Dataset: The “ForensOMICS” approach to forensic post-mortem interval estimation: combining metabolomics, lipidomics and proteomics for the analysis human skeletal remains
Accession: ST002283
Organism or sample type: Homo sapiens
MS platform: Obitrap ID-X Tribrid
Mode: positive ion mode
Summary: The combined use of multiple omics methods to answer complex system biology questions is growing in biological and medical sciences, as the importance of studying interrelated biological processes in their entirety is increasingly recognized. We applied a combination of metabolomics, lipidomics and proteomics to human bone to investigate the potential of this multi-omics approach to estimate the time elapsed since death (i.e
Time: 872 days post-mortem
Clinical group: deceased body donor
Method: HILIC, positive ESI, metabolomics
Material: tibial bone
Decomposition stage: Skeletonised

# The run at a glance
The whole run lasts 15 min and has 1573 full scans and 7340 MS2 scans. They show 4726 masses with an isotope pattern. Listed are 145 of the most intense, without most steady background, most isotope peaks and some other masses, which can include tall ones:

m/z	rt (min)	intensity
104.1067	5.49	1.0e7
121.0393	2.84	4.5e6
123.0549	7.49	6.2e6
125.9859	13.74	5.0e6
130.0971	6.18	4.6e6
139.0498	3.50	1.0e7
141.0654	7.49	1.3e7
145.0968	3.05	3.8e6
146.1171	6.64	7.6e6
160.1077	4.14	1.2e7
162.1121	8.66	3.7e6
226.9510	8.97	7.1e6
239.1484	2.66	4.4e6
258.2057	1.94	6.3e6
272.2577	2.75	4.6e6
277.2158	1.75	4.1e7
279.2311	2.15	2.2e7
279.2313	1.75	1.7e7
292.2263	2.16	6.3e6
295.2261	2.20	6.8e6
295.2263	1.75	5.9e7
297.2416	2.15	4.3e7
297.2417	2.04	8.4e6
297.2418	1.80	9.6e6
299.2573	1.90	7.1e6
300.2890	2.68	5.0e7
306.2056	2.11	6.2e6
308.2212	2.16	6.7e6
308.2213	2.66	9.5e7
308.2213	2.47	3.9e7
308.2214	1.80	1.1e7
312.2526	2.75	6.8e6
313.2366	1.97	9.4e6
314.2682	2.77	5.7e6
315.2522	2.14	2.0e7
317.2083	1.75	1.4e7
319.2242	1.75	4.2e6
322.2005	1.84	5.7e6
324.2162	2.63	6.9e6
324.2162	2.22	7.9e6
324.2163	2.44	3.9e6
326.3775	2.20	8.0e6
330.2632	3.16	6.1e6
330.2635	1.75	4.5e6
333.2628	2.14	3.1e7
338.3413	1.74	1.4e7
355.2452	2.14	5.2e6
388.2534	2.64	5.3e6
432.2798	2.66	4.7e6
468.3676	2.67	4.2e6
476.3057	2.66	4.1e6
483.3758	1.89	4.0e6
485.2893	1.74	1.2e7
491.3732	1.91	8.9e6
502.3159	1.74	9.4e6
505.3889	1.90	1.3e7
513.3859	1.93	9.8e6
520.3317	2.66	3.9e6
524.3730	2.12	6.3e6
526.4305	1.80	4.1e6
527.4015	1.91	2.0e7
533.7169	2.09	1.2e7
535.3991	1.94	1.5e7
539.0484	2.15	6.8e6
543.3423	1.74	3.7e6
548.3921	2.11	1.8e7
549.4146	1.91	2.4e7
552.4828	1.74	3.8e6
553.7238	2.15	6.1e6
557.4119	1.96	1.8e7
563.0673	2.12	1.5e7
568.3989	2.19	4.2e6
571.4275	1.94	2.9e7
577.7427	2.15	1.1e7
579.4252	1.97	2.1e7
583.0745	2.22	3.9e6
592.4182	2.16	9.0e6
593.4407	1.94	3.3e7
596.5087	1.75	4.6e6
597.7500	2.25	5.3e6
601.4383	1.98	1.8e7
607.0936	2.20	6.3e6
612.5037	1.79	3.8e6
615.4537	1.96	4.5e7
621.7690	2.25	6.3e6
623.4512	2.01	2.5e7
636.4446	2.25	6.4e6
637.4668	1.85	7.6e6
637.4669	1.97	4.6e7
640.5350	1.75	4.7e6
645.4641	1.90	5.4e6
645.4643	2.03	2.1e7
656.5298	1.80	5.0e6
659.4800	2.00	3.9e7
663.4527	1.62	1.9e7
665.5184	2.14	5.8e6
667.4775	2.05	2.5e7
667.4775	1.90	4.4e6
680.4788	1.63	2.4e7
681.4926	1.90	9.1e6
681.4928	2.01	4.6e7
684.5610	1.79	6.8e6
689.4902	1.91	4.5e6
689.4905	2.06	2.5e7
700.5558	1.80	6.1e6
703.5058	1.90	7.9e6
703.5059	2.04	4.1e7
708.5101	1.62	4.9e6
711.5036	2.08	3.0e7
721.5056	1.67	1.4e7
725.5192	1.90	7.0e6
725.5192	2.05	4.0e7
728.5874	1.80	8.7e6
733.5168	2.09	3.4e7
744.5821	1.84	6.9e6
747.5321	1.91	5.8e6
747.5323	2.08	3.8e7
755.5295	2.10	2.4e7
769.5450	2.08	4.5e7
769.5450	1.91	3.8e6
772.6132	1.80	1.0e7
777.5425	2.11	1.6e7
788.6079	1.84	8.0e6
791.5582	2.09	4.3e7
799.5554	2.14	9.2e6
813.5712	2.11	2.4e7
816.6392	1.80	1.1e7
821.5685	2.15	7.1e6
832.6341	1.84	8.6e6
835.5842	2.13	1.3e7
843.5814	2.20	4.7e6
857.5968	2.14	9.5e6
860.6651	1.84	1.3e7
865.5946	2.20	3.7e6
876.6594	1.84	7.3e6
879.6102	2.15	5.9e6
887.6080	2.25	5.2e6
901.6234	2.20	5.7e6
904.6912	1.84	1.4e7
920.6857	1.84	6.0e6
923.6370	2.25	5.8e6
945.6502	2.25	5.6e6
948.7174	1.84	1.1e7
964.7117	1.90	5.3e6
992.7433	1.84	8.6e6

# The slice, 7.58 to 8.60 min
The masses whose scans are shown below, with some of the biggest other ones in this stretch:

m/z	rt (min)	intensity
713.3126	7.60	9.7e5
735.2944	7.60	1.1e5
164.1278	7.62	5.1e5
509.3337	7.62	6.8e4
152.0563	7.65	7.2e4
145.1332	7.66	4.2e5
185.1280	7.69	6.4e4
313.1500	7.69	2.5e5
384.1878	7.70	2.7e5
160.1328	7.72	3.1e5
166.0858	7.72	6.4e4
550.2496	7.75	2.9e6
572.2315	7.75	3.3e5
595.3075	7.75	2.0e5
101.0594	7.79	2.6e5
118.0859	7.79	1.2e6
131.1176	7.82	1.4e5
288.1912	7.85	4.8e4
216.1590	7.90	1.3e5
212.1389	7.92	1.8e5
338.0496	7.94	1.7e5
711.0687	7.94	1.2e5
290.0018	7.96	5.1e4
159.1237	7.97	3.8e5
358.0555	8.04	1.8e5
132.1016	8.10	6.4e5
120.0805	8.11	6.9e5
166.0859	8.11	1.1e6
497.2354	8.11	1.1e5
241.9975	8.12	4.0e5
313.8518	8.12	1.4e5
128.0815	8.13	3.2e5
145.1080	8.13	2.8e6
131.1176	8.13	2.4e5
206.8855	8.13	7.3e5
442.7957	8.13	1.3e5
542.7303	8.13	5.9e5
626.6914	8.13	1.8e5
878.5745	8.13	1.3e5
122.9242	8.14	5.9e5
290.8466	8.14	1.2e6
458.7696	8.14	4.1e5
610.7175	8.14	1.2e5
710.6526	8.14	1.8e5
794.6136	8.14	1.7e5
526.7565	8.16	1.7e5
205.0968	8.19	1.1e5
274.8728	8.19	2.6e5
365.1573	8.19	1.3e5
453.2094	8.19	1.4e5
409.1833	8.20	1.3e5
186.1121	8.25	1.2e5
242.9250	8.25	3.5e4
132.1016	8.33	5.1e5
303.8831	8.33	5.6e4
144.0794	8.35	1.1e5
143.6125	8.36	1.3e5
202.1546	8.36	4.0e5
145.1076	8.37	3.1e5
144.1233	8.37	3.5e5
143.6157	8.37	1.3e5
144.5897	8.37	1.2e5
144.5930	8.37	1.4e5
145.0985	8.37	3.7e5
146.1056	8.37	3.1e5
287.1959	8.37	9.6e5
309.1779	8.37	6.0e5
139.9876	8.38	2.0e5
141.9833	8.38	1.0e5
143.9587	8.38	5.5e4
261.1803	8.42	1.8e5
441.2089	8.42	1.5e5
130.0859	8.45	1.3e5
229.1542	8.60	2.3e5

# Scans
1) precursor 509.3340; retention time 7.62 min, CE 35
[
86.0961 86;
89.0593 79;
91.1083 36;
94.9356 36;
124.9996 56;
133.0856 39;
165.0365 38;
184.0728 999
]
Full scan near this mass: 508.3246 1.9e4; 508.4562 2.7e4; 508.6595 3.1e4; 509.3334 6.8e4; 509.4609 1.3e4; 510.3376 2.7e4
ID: Composition C24H50N2O7P+; not identified further.
Ranked candidates for C24H49N2O7P [M+H]+: CCCCCCCCCCCCCCCC(=O)NC(COP(=O)([O-])OCC[N+](C)(C)C)C(=O)O 14% | not listed 86%
Peak formulas, by exact mass: m/z 184.0728 C5H15NO4P+ | m/z 124.9996 C2H6O4P+ | m/z 86.0961 C5H12N+

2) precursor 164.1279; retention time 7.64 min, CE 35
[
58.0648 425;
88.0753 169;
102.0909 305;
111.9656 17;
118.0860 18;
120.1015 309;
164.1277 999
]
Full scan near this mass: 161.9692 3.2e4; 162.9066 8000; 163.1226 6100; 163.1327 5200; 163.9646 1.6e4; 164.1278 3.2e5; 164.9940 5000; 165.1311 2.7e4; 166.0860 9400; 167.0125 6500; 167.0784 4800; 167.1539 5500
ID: Composition C7H18NO3+; not identified further. Class: Organonitrogen compounds.
Peak formulas, by exact mass: m/z 164.1277 C7H18NO3+ precursor | m/z 120.1015 C5H14NO2+ | m/z 118.0860 C5H12NO2+ | m/z 102.0909 C5H12NO+ | m/z 88.0753 C4H10NO+ | m/z 58.0648 C3H8N+

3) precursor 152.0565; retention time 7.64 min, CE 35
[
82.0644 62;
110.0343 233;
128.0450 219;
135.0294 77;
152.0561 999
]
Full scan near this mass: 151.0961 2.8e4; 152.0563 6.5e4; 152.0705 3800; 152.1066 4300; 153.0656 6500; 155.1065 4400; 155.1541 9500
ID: Composition C5H6N5O+; not identified further.
Peak formulas, by exact mass: m/z 152.0561 C5H6N5O+ precursor | m/z 135.0294 C5H3N4O+ | m/z 110.0343 C4H4N3O+

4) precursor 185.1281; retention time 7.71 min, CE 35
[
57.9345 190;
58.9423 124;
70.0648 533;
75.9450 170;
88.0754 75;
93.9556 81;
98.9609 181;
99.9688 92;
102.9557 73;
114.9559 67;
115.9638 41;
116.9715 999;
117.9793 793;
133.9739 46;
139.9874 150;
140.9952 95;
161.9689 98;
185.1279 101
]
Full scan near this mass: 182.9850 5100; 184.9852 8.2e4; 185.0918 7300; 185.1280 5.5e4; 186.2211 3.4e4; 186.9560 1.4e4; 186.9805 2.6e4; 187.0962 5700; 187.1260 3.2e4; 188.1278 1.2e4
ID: C9H17N2O2+; most likely C9H16N2O2 as [M+H]+. No structure assigned. Some main peaks are unassigned, so the spectrum may be mixed. The spectrum may be mixed.

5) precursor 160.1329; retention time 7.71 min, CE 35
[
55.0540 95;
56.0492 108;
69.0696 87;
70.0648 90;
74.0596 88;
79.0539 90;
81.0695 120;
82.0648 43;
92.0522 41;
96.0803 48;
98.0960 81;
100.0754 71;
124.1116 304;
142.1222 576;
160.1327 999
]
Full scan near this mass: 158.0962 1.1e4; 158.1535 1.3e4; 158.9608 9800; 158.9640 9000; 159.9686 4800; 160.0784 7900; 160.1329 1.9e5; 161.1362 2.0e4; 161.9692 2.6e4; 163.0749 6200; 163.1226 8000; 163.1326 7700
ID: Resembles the [M+H]+ spectrum of swainsonine (OC1CN2CCCC(O)C2C1O, m/z 174.1125); the precursor differs by +H2 -O. Formula C8H17NO2, [M+H]+. The formula is firmer than the structure.
Peak formulas, by exact mass: m/z 160.1327 C8H18NO2+ precursor | m/z 142.1222 C8H16NO+ | m/z 124.1116 C8H14N+ | m/z 100.0754 C5H10NO+ | m/z 98.0960 C6H12N+ | m/z 96.0803 C6H10N+ | m/z 82.0648 C5H8N+ | m/z 81.0695 C6H9+ | m/z 79.0539 C6H7+ | m/z 70.0648 C4H8N+ | m/z 69.0696 C5H9+ | m/z 55.0540 C4H7+

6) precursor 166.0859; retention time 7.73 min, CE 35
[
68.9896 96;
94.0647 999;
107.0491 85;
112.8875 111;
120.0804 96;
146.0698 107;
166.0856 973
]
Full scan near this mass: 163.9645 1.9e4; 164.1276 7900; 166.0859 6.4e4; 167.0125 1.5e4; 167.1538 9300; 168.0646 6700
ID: C9H12NO2+; most likely C9H11NO2 as [M+H]+. No structure assigned.
Ranked candidates for C9H11NO2 [M+H]+: 2-Hydroxy-N-phenylpropanamide, CC(O)C(=O)Nc1ccccc1 21% | not listed 79%
Peak formulas, by exact mass: m/z 166.0856 C9H12NO2+ precursor | m/z 120.0804 C8H10N+ | m/z 107.0491 C7H7O+ | m/z 94.0647 C6H8N+

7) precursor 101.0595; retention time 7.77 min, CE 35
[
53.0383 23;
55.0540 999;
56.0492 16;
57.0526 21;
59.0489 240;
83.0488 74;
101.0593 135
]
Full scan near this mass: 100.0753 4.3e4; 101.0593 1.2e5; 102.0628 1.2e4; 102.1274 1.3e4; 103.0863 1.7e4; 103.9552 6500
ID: Composition C5H9O2+; not identified further.
Peak formulas, by exact mass: m/z 101.0593 C5H9O2+ precursor | m/z 83.0488 C5H7O+ | m/z 59.0489 C3H7O+ | m/z 55.0540 C4H7+

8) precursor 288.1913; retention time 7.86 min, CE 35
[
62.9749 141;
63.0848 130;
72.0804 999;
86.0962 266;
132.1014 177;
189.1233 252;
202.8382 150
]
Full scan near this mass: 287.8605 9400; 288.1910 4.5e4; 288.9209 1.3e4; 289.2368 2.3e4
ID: C13H26N3O4+; most likely C13H25N3O4 as [M+H]+. No structure assigned.
Peak formulas, by exact mass: m/z 189.1233 C8H17N2O3+ | m/z 132.1014 C6H14NO2+ | m/z 86.0962 C5H12N+ | m/z 72.0804 C4H10N+

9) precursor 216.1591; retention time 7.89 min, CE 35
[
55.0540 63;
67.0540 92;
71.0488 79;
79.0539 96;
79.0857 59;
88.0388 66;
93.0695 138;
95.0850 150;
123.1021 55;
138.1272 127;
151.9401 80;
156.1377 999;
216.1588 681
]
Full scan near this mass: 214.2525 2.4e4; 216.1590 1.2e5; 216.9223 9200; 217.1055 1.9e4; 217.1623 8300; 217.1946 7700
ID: C11H22NO3+; most likely C11H21NO3 as [M+H]+. No structure assigned. Class: Carboxylic acids and derivatives.
Peak formulas, by exact mass: m/z 216.1588 C11H22NO3+ precursor | m/z 156.1377 C9H18NO+ | m/z 138.1272 C9H16N+ | m/z 95.0850 C7H11+ | m/z 93.0695 C7H9+ | m/z 88.0388 C3H6NO2+ | m/z 79.0539 C6H7+ | m/z 71.0488 C4H7O+ | m/z 67.0540 C5H7+ | m/z 55.0540 C4H7+

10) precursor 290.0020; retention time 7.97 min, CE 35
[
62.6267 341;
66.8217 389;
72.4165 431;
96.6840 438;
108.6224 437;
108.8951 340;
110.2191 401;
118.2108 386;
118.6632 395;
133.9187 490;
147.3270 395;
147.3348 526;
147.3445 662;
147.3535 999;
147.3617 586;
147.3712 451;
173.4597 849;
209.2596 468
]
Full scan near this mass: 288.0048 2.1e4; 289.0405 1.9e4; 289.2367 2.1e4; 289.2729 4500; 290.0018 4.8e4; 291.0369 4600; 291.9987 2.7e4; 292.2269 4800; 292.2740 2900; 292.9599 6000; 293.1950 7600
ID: Tentative composition C10H9N3NaO2S2+. This ion alone may not settle the call. Some main peaks are unassigned, so the spectrum may be mixed.

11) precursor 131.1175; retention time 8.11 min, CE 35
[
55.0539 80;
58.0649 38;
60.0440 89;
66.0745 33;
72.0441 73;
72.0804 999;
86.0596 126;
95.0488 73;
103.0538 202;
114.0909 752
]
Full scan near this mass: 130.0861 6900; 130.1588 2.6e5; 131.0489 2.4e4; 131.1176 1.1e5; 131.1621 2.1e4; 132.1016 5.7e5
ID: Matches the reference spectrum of N-acetylputrescine. Formula C6H14N2O, ion [M+H]+, structure CC(=O)NCCCCN. A positional isomer or stereoisomer could give the same spectrum. (Organic acids and derivatives / Carboximidic acids and derivatives).
Peak formulas, by exact mass: m/z 114.0909 C6H12NO+ | m/z 72.0804 C4H10N+ | m/z 72.0441 C3H6NO+ | m/z 60.0440 C2H6NO+ | m/z 55.0539 C4H7+

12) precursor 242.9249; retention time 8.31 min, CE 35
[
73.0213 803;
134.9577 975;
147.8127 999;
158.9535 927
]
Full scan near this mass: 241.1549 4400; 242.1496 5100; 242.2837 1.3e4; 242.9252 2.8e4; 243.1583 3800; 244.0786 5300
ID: Reads as inorganic or metal-containing ion.

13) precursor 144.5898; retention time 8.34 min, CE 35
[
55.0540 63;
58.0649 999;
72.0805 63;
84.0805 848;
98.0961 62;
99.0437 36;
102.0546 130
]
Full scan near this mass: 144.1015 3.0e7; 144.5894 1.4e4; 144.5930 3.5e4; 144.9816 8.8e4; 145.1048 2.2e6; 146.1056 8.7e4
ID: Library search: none. No formula scored well. The spectrum may be mixed.

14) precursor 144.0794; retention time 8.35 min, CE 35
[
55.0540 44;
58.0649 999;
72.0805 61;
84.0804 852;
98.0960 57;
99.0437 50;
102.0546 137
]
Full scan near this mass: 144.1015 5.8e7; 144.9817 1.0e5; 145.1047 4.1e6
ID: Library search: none. No formula scored well. The spectrum may be mixed.

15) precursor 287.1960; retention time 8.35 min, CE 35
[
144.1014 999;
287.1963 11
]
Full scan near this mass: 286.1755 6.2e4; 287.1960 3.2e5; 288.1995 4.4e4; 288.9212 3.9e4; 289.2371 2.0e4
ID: Composition C14H27N2O4+; not identified further. This scan alone may not settle the call.
Peak formulas, by exact mass: m/z 287.1963 C14H27N2O4+ precursor | m/z 144.1014 C7H14NO2+

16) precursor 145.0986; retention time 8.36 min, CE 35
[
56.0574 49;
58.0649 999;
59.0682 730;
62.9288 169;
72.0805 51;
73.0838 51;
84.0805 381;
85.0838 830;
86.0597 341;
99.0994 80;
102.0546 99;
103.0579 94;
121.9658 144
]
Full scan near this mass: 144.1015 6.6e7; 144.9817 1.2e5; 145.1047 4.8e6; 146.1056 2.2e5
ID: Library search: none. No formula scored well. The spectrum may be mixed.

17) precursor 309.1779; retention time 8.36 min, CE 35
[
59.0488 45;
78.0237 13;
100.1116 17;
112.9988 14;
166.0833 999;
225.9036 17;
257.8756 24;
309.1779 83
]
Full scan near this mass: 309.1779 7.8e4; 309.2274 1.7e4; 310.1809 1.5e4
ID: Composition C14H26N2NaO4+; not identified further. This ion alone may not settle the call.
Peak formulas, by exact mass: m/z 309.1779 C14H26N2NaO4+ precursor | m/z 166.0833 C7H13NNaO2+ | m/z 59.0488 C3H7O+

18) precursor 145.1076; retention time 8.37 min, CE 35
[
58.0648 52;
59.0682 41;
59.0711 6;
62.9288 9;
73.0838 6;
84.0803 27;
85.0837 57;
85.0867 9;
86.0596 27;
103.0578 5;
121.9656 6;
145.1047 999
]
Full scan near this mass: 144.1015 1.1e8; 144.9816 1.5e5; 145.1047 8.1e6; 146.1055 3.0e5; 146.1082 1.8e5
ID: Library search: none. No formula scored well. Precursor loses C2H4O2 to 85.0867.

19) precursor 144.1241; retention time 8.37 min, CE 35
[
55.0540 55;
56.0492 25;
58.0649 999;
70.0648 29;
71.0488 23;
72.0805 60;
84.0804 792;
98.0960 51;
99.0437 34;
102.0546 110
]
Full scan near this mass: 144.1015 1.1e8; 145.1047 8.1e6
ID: Tentative composition C5H14N5+. The spectrum may be mixed.
Peak formulas, by exact mass: m/z 58.0649 C3H8N+

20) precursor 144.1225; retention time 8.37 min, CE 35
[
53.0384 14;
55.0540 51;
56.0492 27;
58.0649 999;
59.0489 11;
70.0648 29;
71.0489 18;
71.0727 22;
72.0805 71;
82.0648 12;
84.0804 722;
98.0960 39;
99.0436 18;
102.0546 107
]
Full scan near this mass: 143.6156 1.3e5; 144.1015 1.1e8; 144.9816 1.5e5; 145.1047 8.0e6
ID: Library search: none. No formula scored well. The spectrum may be mixed.

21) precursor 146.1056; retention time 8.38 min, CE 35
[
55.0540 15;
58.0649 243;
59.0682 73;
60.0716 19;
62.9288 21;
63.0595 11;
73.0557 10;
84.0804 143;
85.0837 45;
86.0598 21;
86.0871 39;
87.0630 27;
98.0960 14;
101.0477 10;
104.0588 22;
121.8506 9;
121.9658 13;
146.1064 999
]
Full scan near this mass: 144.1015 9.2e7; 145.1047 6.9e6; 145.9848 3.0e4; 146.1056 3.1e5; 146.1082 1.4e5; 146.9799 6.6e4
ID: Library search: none. No formula scored well.

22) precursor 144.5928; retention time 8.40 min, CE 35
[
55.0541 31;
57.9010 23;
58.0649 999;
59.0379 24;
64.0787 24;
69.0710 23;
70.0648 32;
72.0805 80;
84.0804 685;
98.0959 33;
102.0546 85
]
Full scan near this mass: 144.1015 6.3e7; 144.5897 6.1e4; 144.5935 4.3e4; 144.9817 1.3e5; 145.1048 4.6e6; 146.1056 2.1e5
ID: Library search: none. No formula scored well. The spectrum may be mixed.

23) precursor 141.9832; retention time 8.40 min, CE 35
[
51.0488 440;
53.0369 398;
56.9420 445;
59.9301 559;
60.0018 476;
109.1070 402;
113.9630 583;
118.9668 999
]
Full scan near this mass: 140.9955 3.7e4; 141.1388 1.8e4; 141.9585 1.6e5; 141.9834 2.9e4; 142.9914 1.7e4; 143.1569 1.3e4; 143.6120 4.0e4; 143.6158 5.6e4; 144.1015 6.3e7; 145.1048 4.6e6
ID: Reads as inorganic or metal-containing ion. This scan alone may not settle the call. The spectrum may be mixed.

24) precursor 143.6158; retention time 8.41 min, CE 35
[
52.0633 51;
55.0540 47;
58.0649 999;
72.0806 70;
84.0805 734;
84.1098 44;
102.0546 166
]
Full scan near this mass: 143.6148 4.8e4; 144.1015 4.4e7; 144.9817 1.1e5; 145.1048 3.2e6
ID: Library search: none. No formula scored well. The spectrum may be mixed.

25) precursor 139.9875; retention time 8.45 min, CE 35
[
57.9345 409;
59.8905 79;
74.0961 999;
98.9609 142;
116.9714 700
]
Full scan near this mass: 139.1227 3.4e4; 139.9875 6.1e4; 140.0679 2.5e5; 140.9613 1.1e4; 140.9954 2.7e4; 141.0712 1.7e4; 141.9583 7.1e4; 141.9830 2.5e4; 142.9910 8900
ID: Reads as inorganic or metal-containing ion. This scan alone may not settle the call. The spectrum may be mixed.

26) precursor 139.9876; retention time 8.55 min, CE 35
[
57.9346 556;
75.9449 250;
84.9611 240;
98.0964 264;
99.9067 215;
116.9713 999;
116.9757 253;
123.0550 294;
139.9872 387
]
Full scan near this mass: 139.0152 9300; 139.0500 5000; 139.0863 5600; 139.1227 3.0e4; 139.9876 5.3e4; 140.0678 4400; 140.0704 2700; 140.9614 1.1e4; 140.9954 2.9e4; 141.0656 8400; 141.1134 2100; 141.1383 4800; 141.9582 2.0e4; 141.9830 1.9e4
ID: Reads as inorganic or metal-containing ion.

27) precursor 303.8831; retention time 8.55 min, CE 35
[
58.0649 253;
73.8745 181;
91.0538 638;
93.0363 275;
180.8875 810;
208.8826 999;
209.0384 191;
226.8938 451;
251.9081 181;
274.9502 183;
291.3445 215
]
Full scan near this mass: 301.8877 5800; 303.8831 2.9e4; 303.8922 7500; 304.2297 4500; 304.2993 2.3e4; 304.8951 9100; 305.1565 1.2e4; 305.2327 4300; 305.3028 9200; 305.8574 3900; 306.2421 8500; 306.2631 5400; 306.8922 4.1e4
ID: Reads as inorganic or metal-containing ion. The spectrum may be mixed.

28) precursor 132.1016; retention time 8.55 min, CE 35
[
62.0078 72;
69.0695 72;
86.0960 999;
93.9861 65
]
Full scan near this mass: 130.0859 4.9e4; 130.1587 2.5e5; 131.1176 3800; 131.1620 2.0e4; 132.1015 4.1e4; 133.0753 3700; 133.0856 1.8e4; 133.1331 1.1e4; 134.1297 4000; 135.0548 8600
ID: C6H14NO2+; most likely C6H13NO2 as [M+H]+. No structure assigned. Class: Carboxylic acids and derivatives.
Ranked candidates for C6H13NO2 [M+H]+: Leucine, CC(C)CC(N)C(=O)O 36% | Norleucine, CCCCC(N)C(=O)O 10% | Isoleucine, CCC(C)C(N)C(=O)O 5% | not listed 49%
Peak formulas, by exact mass: m/z 86.0960 C5H12N+ | m/z 69.0695 C5H9+

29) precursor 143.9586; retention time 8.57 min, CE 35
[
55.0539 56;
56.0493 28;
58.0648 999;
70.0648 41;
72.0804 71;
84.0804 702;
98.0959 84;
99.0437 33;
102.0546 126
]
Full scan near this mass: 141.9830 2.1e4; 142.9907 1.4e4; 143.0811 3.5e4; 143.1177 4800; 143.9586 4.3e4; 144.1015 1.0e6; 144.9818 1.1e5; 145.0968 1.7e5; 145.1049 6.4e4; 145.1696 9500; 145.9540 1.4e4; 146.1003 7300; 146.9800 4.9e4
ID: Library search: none. No formula scored well. The spectrum may be mixed.

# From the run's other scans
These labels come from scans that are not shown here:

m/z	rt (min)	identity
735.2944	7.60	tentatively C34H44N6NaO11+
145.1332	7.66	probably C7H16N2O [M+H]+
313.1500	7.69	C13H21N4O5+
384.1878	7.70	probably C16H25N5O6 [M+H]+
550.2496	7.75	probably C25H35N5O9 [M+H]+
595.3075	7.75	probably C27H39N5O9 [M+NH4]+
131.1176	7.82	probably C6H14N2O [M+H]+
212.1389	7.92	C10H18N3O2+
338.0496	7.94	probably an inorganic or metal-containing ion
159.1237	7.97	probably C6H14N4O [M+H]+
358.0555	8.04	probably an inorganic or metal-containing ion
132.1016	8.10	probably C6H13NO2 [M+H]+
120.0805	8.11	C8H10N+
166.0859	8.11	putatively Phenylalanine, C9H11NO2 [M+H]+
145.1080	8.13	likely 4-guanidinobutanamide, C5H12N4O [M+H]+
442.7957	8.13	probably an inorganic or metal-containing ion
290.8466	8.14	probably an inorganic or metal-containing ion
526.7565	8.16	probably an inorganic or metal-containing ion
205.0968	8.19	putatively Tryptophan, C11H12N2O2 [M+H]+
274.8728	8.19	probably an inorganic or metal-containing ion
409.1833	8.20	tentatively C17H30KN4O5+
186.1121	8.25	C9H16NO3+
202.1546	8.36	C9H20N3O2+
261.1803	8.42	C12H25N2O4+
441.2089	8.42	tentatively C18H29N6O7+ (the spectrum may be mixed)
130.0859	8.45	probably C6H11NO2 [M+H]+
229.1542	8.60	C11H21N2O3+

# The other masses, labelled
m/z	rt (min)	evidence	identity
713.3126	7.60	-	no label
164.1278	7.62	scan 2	C7H18NO3+
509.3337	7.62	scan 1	C24H50N2O7P+
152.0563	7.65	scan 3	C5H6N5O+
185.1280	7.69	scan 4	probably C9H16N2O2 [M+H]+ (the spectrum may be mixed)
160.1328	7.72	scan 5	probably C8H17NO2 [M+H]+
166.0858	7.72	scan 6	probably C9H11NO2 [M+H]+
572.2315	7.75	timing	probably [M+Na]+ of the molecule that gives 550.2496 (C25H35N5O9)
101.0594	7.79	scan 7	C5H9O2+
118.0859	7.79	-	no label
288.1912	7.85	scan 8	probably C13H25N3O4 [M+H]+
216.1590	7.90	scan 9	probably C11H21NO3 [M+H]+
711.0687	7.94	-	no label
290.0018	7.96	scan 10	tentatively C10H9N3NaO2S2+ (the spectrum may be mixed)
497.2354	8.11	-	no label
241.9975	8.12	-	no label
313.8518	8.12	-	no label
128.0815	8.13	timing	probably [M+H-NH3]+ of the molecule that gives 145.1080 (likely 4-guanidinobutanamide)
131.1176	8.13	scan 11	putatively N-acetylputrescine, C6H14N2O [M+H]+
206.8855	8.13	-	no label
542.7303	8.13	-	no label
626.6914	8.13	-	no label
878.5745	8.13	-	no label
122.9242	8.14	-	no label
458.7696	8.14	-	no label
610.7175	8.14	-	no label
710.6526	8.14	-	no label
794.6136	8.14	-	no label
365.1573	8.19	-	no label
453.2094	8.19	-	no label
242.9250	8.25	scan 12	probably an inorganic or metal-containing ion
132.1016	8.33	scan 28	probably C6H13NO2 [M+H]+
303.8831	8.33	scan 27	probably an inorganic or metal-containing ion
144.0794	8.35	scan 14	no label
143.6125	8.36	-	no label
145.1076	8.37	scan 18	no label
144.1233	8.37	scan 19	tentatively C5H14N5+ (the spectrum may be mixed)
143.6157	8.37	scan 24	no label
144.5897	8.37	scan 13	no label
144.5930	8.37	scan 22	no label
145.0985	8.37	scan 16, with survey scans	probably an isotope peak of 144.1015
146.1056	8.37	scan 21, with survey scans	probably an isotope peak of 144.1015
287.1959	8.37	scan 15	probably C14H27N2O4+
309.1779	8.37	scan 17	probably C14H26N2NaO4+
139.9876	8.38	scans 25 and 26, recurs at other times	probably an inorganic or metal-containing ion (perhaps background, or a peak's tail)
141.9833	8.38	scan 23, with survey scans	probably an isotope peak of 139.9876
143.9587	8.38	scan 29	no label

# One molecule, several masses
- At 7.75 min, 2 masses probably come from one molecule, C25H35N5O9: 550.2496 [M+H]+ and 572.2315 [M+Na]+.
- At 8.13 min, 2 masses probably come from one molecule, likely 4-guanidinobutanamide (C5H12N4O): 145.1080 [M+H]+ and 128.0815 [M+H-NH3]+.